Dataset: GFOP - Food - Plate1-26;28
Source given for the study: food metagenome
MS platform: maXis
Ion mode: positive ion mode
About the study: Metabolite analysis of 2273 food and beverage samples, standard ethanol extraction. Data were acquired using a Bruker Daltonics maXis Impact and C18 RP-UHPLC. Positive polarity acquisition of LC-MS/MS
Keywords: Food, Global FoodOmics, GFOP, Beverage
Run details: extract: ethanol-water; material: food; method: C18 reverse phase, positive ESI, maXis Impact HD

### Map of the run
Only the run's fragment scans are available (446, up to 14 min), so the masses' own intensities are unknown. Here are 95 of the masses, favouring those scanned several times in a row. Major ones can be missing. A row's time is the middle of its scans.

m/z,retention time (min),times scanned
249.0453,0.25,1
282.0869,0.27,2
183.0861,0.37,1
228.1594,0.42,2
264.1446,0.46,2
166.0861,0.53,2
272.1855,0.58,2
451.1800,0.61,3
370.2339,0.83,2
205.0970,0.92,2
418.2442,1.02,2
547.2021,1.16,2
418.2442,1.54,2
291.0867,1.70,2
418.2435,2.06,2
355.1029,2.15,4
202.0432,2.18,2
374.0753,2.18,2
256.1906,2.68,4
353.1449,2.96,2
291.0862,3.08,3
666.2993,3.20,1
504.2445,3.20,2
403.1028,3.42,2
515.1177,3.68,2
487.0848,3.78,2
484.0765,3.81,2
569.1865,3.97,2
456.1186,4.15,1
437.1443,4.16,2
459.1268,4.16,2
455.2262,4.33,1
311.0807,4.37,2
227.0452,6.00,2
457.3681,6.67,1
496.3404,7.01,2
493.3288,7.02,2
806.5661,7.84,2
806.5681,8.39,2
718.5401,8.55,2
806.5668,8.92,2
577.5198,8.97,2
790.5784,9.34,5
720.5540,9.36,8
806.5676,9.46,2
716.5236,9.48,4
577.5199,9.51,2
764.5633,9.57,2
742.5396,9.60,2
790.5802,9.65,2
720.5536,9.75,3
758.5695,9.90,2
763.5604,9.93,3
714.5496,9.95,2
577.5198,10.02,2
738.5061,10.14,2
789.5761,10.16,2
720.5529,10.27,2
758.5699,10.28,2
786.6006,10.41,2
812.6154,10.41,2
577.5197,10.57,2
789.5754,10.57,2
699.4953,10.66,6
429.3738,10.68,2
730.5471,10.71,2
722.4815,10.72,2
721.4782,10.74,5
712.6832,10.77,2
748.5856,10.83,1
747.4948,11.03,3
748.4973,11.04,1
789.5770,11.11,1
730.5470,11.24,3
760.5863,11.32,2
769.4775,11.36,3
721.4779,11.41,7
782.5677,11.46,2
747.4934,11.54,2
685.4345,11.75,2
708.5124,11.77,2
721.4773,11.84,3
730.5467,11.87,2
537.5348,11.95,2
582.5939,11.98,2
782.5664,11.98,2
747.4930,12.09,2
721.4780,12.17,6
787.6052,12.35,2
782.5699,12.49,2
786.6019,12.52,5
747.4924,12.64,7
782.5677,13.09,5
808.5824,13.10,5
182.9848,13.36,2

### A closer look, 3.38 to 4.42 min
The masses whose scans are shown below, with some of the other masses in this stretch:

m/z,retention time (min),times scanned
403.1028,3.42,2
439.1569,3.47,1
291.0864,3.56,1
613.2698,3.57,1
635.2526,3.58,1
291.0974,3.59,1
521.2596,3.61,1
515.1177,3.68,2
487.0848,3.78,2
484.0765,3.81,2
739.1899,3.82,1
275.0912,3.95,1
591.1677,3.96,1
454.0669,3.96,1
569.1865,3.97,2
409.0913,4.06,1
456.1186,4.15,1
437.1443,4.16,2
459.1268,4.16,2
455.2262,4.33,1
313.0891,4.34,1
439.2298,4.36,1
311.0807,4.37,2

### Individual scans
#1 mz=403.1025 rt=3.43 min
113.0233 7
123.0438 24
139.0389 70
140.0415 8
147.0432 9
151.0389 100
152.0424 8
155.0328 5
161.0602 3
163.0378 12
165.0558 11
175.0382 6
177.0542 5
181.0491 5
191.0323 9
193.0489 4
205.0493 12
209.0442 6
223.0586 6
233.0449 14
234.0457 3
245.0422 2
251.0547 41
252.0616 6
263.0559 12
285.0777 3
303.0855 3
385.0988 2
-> Ion C20H19O9+, likely [M+H]+ of C20H18O9; structure open.
Peak assignments:
113.0233 C5H5O3+
123.0438 C7H7O2+
139.0389 C7H7O3+
147.0432 C9H7O2+
151.0389 C8H7O3+
165.0558 C9H9O3+
175.0382 C10H7O3+
177.0542 C10H9O3+
181.0491 C9H9O4+
193.0489 C10H9O4+
205.0493 C11H9O4+
209.0442 C10H9O5+
233.0449 C12H9O5+
251.0547 C12H11O6+
263.0559 C13H11O6+
Possible structures for C20H18O9 [M+H]+ (probability):
O=C1COC(Cc2c(O)cc(O)c3c2OC(c2ccc(O)c(O)c2)C(O)C3)=C1O 15%
O=C1COC(Cc2c(O)cc3c(c2O)CC(O)C(c2ccc(O)c(O)c2)O3)=C1O 10%
none of these 75%

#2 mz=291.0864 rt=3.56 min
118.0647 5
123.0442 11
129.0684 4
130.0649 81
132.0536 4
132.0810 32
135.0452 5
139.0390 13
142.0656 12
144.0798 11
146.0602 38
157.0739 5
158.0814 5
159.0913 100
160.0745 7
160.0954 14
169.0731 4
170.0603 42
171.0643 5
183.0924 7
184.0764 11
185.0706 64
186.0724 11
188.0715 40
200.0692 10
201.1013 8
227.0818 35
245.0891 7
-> Reads as calcium adduct ion (CaC9H19N2O6+).

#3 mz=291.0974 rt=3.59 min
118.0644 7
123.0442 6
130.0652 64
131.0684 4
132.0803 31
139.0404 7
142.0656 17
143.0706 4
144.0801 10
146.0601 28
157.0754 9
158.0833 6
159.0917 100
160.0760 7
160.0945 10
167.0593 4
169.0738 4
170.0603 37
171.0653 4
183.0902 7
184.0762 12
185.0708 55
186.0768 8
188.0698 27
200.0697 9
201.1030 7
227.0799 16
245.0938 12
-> [M+H]+ of C14H14N2O5; best candidate, uncertain: Malonyltryptophan, O=C(O)CC(=O)NC(Cc1c[nH]c2ccccc12)C(=O)O. Class: Carboxylic acids and derivatives.
Peak assignments:
118.0644 C8H8N+
123.0442 C7H7O2+
130.0652 C9H8N+
132.0803 C9H10N+
142.0656 C10H8N+
144.0801 C10H10N+
146.0601 C9H8NO+
157.0754 C10H9N2+
159.0917 C10H11N2+
160.0760 C10H10NO+
170.0603 C11H8NO+
184.0762 C12H10NO+
185.0708 C11H9N2O+
188.0698 C11H10NO2+
200.0697 C12H10NO2+ (loss of C2H5NO3)
201.1030 C12H13N2O+ (loss of C2H2O4)
227.0799 C10H13NO5+•
245.0938 C13H13N2O3+ (loss of CH2O2)
Possible structures for C14H14N2O5 [M+H]+ (probability):
Malonyltryptophan, O=C(O)CC(=O)NC(Cc1c[nH]c2ccccc12)C(=O)O 66%
none of these 34%

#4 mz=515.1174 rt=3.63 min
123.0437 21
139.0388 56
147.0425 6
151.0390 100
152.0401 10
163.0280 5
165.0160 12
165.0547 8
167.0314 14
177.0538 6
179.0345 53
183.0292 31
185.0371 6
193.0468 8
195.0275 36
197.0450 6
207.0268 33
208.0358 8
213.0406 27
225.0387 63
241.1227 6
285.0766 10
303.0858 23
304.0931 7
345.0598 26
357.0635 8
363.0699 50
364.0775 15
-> Best ion formula, uncertain: C25H23O12+. A better scan would help confirm this.
Peak assignments:
123.0437 C7H7O2+
139.0388 C7H7O3+
151.0390 C8H7O3+
165.0547 C9H9O3+
177.0538 C10H9O3+
179.0345 C9H7O4+
183.0292 C8H7O5+
197.0450 C9H9O5+
213.0406 C9H9O6+
225.0387 C10H9O6+
241.1227 C16H17O2+
285.0766 C16H13O5+
303.0858 C16H15O6+
345.0598 C17H13O8+
363.0699 C17H15O9+
364.0775 C17H16O9+•

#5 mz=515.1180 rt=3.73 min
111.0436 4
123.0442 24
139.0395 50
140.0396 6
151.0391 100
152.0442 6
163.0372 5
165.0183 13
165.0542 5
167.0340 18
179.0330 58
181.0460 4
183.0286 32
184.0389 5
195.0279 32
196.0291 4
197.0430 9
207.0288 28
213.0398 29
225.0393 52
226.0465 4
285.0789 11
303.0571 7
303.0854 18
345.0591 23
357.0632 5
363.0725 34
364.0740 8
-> Best ion formula, uncertain: C25H23O12+. This ion alone may not settle the call.
Peak assignments:
123.0442 C7H7O2+
139.0395 C7H7O3+
151.0391 C8H7O3+
165.0183 C8H5O4+
165.0542 C9H9O3+
167.0340 C8H7O4+
179.0330 C9H7O4+
183.0286 C8H7O5+
195.0279 C9H7O5+
207.0288 C10H7O5+
213.0398 C9H9O6+
225.0393 C10H9O6+
303.0854 C16H15O6+
345.0591 C17H13O8+
363.0725 C17H15O9+

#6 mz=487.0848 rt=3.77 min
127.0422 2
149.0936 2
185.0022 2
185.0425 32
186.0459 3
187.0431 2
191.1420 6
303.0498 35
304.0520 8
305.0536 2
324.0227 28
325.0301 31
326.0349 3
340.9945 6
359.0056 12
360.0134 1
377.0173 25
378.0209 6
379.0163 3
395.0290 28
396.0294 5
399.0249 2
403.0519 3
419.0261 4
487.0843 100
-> Hyperoside, O=c1c(OC2OC(CO)C(O)C(O)C2O)c(-c2ccc(O)c(O)c2)oc2cc(O)cc(O)c12 or a close isomer (C21H20O12, [M+Na]+).

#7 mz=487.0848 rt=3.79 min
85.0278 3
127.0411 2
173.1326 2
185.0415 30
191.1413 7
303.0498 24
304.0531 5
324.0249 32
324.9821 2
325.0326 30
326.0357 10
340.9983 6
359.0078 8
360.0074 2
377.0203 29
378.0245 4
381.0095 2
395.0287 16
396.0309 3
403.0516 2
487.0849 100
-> Hyperoside, O=c1c(OC2OC(CO)C(O)C(O)C2O)c(-c2ccc(O)c(O)c2)oc2cc(O)cc(O)c12 or a close isomer (C21H20O12, [M+Na]+). Class: Flavonoids.
Peak assignments:
85.0278 C4H5O2+
173.1326 C13H17+
185.0415 C6H10NaO5+
324.0249 C15H9NaO7+•
325.0326 C15H10NaO7+
381.0095 C15H9O12+
487.0849 precursor
Possible structures for C21H20O12 [M+Na]+ (probability):
Hyperoside, O=c1c(OC2OC(CO)C(O)C(O)C2O)c(-c2ccc(O)c(O)c2)oc2cc(O)cc(O)c12 40%
Spiraeoside, O=c1c(O)c(-c2ccc(OC3OC(CO)C(O)C(O)C3O)c(O)c2)oc2cc(O)cc(O)c12 4%
none of these 56%

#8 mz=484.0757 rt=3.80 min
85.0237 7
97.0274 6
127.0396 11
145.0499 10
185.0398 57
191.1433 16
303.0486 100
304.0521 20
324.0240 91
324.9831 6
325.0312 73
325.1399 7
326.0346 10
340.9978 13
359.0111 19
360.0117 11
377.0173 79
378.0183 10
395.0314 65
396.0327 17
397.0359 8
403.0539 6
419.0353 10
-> Small ions: 127.0396 C6H7O3+. Ranked ion formulas (unconfirmed): C13H24N3NaO11PS+ 0.08. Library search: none.

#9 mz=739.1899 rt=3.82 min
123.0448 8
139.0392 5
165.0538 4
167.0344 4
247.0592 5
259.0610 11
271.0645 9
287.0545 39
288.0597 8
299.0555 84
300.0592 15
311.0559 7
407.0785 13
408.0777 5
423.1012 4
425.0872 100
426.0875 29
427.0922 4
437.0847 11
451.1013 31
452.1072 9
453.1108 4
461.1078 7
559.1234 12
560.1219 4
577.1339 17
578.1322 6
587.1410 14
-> [M+H]+ of C36H34O17; a weak lead is OCC1OC(OC2C3c4c(O)cc(O)cc4OC2(c2ccc(O)c(O)c2)Oc2cc(O)c4c(c23)OC(c2ccc(O)c(O)c2)C(O)C4)C(O)C(O)C1O or something close to it. Class: Flavonoids.
Peak assignments:
123.0448 C7H7O2+
139.0392 C7H7O3+
165.0538 C9H9O3+
247.0592 C13H11O5+
259.0610 C14H11O5+
287.0545 C15H11O6+
299.0555 C16H11O6+
311.0559 C17H11O6+
407.0785 C22H15O8+
425.0872 C22H17O9+
437.0847 C23H17O9+
451.1013 C24H19O9+
461.1078 C22H21O11+
559.1234 C30H23O11+
577.1339 C30H25O12+
587.1410 C28H27O14+
Possible structures for C36H34O17 [M+H]+ (probability):
OCC1OC(OC2C3c4c(O)cc(O)cc4OC2(c2ccc(O)c(O)c2)Oc2cc(O)c4c(c23)OC(c2ccc(O)c(O)c2)C(O)C4)C(O)C(O)C1O 13%
OCC1OC(Oc2cc(O)c3c(c2)OC2(c4ccc(O)c(O)c4)Oc4cc(O)c5c(c4C3C2O)OC(c2ccc(O)c(O)c2)C(O)C5)C(O)C(O)C1O (in silico) 4%
none of these 83%

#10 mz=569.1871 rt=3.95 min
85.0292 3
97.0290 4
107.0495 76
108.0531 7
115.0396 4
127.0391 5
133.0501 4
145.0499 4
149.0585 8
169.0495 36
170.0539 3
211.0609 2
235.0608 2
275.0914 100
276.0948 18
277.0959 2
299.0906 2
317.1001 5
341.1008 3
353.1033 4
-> Ion C26H33O14+, likely [M+H]+ of C26H32O14; structure open. Class: Flavonoids.
Peak assignments:
97.0290 C5H5O2+
107.0495 C7H7O+
127.0391 C6H7O3+
169.0495 C8H9O4+
275.0914 C15H15O5+

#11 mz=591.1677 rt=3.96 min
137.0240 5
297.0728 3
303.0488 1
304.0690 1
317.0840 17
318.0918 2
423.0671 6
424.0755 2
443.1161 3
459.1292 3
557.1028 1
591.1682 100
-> Appears at about the same time as scan 10, and together they fit one molecule, C26H32O14, as [M+H]+ there and [M+Na]+ here. That would make the ion C26H32NaO14+.
Peak assignments:
137.0240 C7H5O3+
297.0728 C15H14NaO5+
317.0840 C11H18NaO9+
591.1682 precursor
Possible structures for C26H32O14 [M+Na]+ (probability):
O=C(CCc1ccc(O)cc1)c1c(O)cc(O)cc1OC1OC(COC2OCC(O)C(O)C2O)C(O)C(O)C1O 7%
Phloretin xylosyl-galactoside, O=C(CCc1ccc(O)cc1)c1c(O)cc(O)cc1OC1OC(CO)C(O)C(O)C1OC1OC(CO)C(O)C1O 4%
none of these 89%

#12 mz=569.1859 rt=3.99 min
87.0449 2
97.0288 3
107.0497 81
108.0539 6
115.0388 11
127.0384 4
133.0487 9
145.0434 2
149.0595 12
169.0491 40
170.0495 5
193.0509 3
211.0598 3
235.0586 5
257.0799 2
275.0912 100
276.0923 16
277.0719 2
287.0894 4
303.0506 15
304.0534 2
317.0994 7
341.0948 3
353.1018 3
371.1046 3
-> Ion C26H33O14+, likely [M+H]+ of C26H32O14; structure open. Class: Flavonoids.
Peak assignments:
107.0497 C7H7O+
115.0388 C5H7O3+
127.0384 C6H7O3+
133.0487 C5H9O4+
149.0595 C9H9O2+
169.0491 C8H9O4+
275.0912 C15H15O5+
303.0506 C15H11O7+

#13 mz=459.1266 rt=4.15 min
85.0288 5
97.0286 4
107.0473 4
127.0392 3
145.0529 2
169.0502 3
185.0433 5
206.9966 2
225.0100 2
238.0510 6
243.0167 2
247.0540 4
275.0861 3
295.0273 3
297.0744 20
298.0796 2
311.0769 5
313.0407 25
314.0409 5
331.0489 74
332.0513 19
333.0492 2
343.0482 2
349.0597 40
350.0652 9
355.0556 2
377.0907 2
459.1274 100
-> Composition C21H24NaO10+; not identified further. Some main peaks are unassigned, so the spectrum may be mixed.

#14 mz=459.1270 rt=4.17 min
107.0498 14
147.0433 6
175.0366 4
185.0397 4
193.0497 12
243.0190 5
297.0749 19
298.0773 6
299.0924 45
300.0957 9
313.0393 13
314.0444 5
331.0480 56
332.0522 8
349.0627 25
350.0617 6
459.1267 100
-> Composition C21H24NaO10+; not identified further. A better scan would help confirm this.

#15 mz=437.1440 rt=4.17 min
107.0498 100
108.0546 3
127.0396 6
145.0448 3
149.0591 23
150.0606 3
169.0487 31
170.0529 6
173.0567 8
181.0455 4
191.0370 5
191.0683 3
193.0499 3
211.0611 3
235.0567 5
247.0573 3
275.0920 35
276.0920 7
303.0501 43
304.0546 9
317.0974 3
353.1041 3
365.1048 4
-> Tentative: Phloridzin (C21H24O10, [M+H]+), O=C(CCc1ccc(O)cc1)c1c(O)cc(O)cc1OC1OC(CO)C(O)C(O)C1O, or a close isomer. Alternative with the same formula: Trilobatin (O=C(CCc1ccc(O)cc1)c1c(O)cc(OC2OC(CO)C(O)C(O)C2O)cc1O). Class: Flavonoids.
Peak assignments:
107.0498 C7H7O+
127.0396 C6H7O3+
149.0591 C9H9O2+
169.0487 C8H9O4+
193.0499 C10H9O4+
211.0611 C10H11O5+
275.0920 C15H15O5+
353.1041 C20H17O6+

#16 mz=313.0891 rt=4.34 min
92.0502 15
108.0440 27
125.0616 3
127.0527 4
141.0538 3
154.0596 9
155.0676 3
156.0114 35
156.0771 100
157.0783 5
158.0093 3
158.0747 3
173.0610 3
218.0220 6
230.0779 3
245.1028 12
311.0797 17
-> Best ion formula, uncertain: C12H18NaO8+. A better scan would help confirm this.

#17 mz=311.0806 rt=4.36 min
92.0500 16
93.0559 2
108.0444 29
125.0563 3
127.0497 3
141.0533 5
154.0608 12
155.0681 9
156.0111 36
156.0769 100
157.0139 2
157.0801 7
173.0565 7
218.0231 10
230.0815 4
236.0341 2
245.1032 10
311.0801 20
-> Likely Sulfadimethoxine, COc1cc(NS(=O)(=O)c2ccc(N)cc2)nc(OC)n1 (C12H14N4O4S, [M+H]+). Class: Benzene and substituted derivatives.
Peak assignments:
92.0500 C6H6N+ (*c1ccc(N)cc1)
108.0444 C6H6NO+
154.0608 C6H8N3O2+ (*Nc1cc(OC)nc(OC)n1)
156.0111 C6H6NO2S+ (*S(=O)(=O)c1ccc(N)cc1)
156.0769 C6H10N3O2+ (*Nc1cc(OC)nc(OC)n1)
173.0565 C6H9N2O4+
218.0231 C6H8N3O4S+ (*S(=O)(=O)Nc1cc(OC)nc(OC)n1)
245.1032 C12H13N4O2+ (loss of H2O2S)
311.0801 precursor
Possible structures for C12H14N4O4S [M+H]+ (probability):
Sulfadimethoxine, COc1cc(NS(=O)(=O)c2ccc(N)cc2)nc(OC)n1 79%
sulphamoprine, COc1cc(OC)nc(NS(=O)(=O)c2ccc(N)cc2)n1 9%
Sulfadoxine, COc1ncnc(NS(=O)(=O)c2ccc(N)cc2)c1OC 5%
none of these 7%

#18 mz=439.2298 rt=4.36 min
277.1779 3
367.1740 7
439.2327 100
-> Best ion formula, uncertain: C21H36NaO8+.
Peak assignments:
277.1779 C15H26NaO3+
439.2327 precursor

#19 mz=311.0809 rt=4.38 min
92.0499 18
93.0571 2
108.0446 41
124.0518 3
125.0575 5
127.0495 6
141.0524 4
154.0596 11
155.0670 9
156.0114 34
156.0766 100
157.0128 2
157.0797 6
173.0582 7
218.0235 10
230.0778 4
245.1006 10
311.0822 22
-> Likely Sulfadimethoxine, COc1cc(NS(=O)(=O)c2ccc(N)cc2)nc(OC)n1 (C12H14N4O4S, [M+H]+). Class: Benzene and substituted derivatives.
Peak assignments:
92.0499 C6H6N+ (*c1ccc(N)cc1)
108.0446 C6H6NO+
127.0495 C5H7N2O2+
156.0114 C6H6NO2S+ (*S(=O)(=O)c1ccc(N)cc1)
156.0766 C6H10N3O2+ (*Nc1cc(OC)nc(OC)n1)
218.0235 C6H8N3O4S+ (*S(=O)(=O)Nc1cc(OC)nc(OC)n1)
311.0822 precursor
Possible structures for C12H14N4O4S [M+H]+ (probability):
Sulfadimethoxine, COc1cc(NS(=O)(=O)c2ccc(N)cc2)nc(OC)n1 79%
sulphamoprine, COc1cc(OC)nc(NS(=O)(=O)c2ccc(N)cc2)n1 9%
Sulfadoxine, COc1ncnc(NS(=O)(=O)c2ccc(N)cc2)c1OC 5%
none of these 7%

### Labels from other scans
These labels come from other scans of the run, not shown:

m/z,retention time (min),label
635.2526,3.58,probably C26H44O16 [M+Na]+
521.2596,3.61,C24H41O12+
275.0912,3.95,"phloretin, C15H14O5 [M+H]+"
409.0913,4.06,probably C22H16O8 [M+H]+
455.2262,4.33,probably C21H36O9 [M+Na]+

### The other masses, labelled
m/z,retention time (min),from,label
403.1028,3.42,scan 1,probably C20H18O9 [M+H]+
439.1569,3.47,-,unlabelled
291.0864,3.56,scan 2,probably a calcium adduct ion
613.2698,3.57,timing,probably [M+H]+ of the molecule that gives 635.2526 (C26H44O16)
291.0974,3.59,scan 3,"tentatively Malonyltryptophan, C14H14N2O5 [M+H]+"
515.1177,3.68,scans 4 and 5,tentatively C25H23O12+
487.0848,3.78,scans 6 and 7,"likely Hyperoside or an isomer, C21H20O12 [M+Na]+"
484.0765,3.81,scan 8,unlabelled
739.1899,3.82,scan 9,"tentatively OCC1OC(OC2C3c4c(O)cc(O)cc4OC2(c2ccc(O)c(O)c2)Oc2cc(O)c4c(c23)OC(c2ccc(O)c(O)c2)C(O)C4)C(O)C(O)C1O or an isomer, C36H34O17 [M+H]+"
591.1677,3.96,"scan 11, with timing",probably [M+Na]+ of the molecule that gives 569.1865 (C26H32O14)
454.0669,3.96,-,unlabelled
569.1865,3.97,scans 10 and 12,probably C26H32O14 [M+H]+
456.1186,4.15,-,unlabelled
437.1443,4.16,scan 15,"tentatively Phloridzin or an isomer, C21H24O10 [M+H]+"
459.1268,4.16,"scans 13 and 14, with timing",probably [M+Na]+ of the molecule that gives 437.1443 (tentatively Phloridzin or an isomer)
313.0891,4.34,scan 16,tentatively C12H18NaO8+
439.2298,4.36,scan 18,tentatively C21H36NaO8+
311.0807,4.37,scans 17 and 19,"likely Sulfadimethoxine, C12H14N4O4S [M+H]+, often an added standard"

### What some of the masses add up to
- At 3.58 min, 2 masses probably come from one molecule, C26H44O16: 635.2526 [M+Na]+ and 613.2698 [M+H]+.
- At 3.97 min, 2 masses probably come from one molecule, C26H32O14: 569.1865 [M+H]+ and 591.1677 [M+Na]+.
- At 4.16 min, 2 masses probably come from one molecule, tentatively Phloridzin or an isomer (C21H24O10): 437.1443 [M+H]+ and 459.1268 [M+Na]+.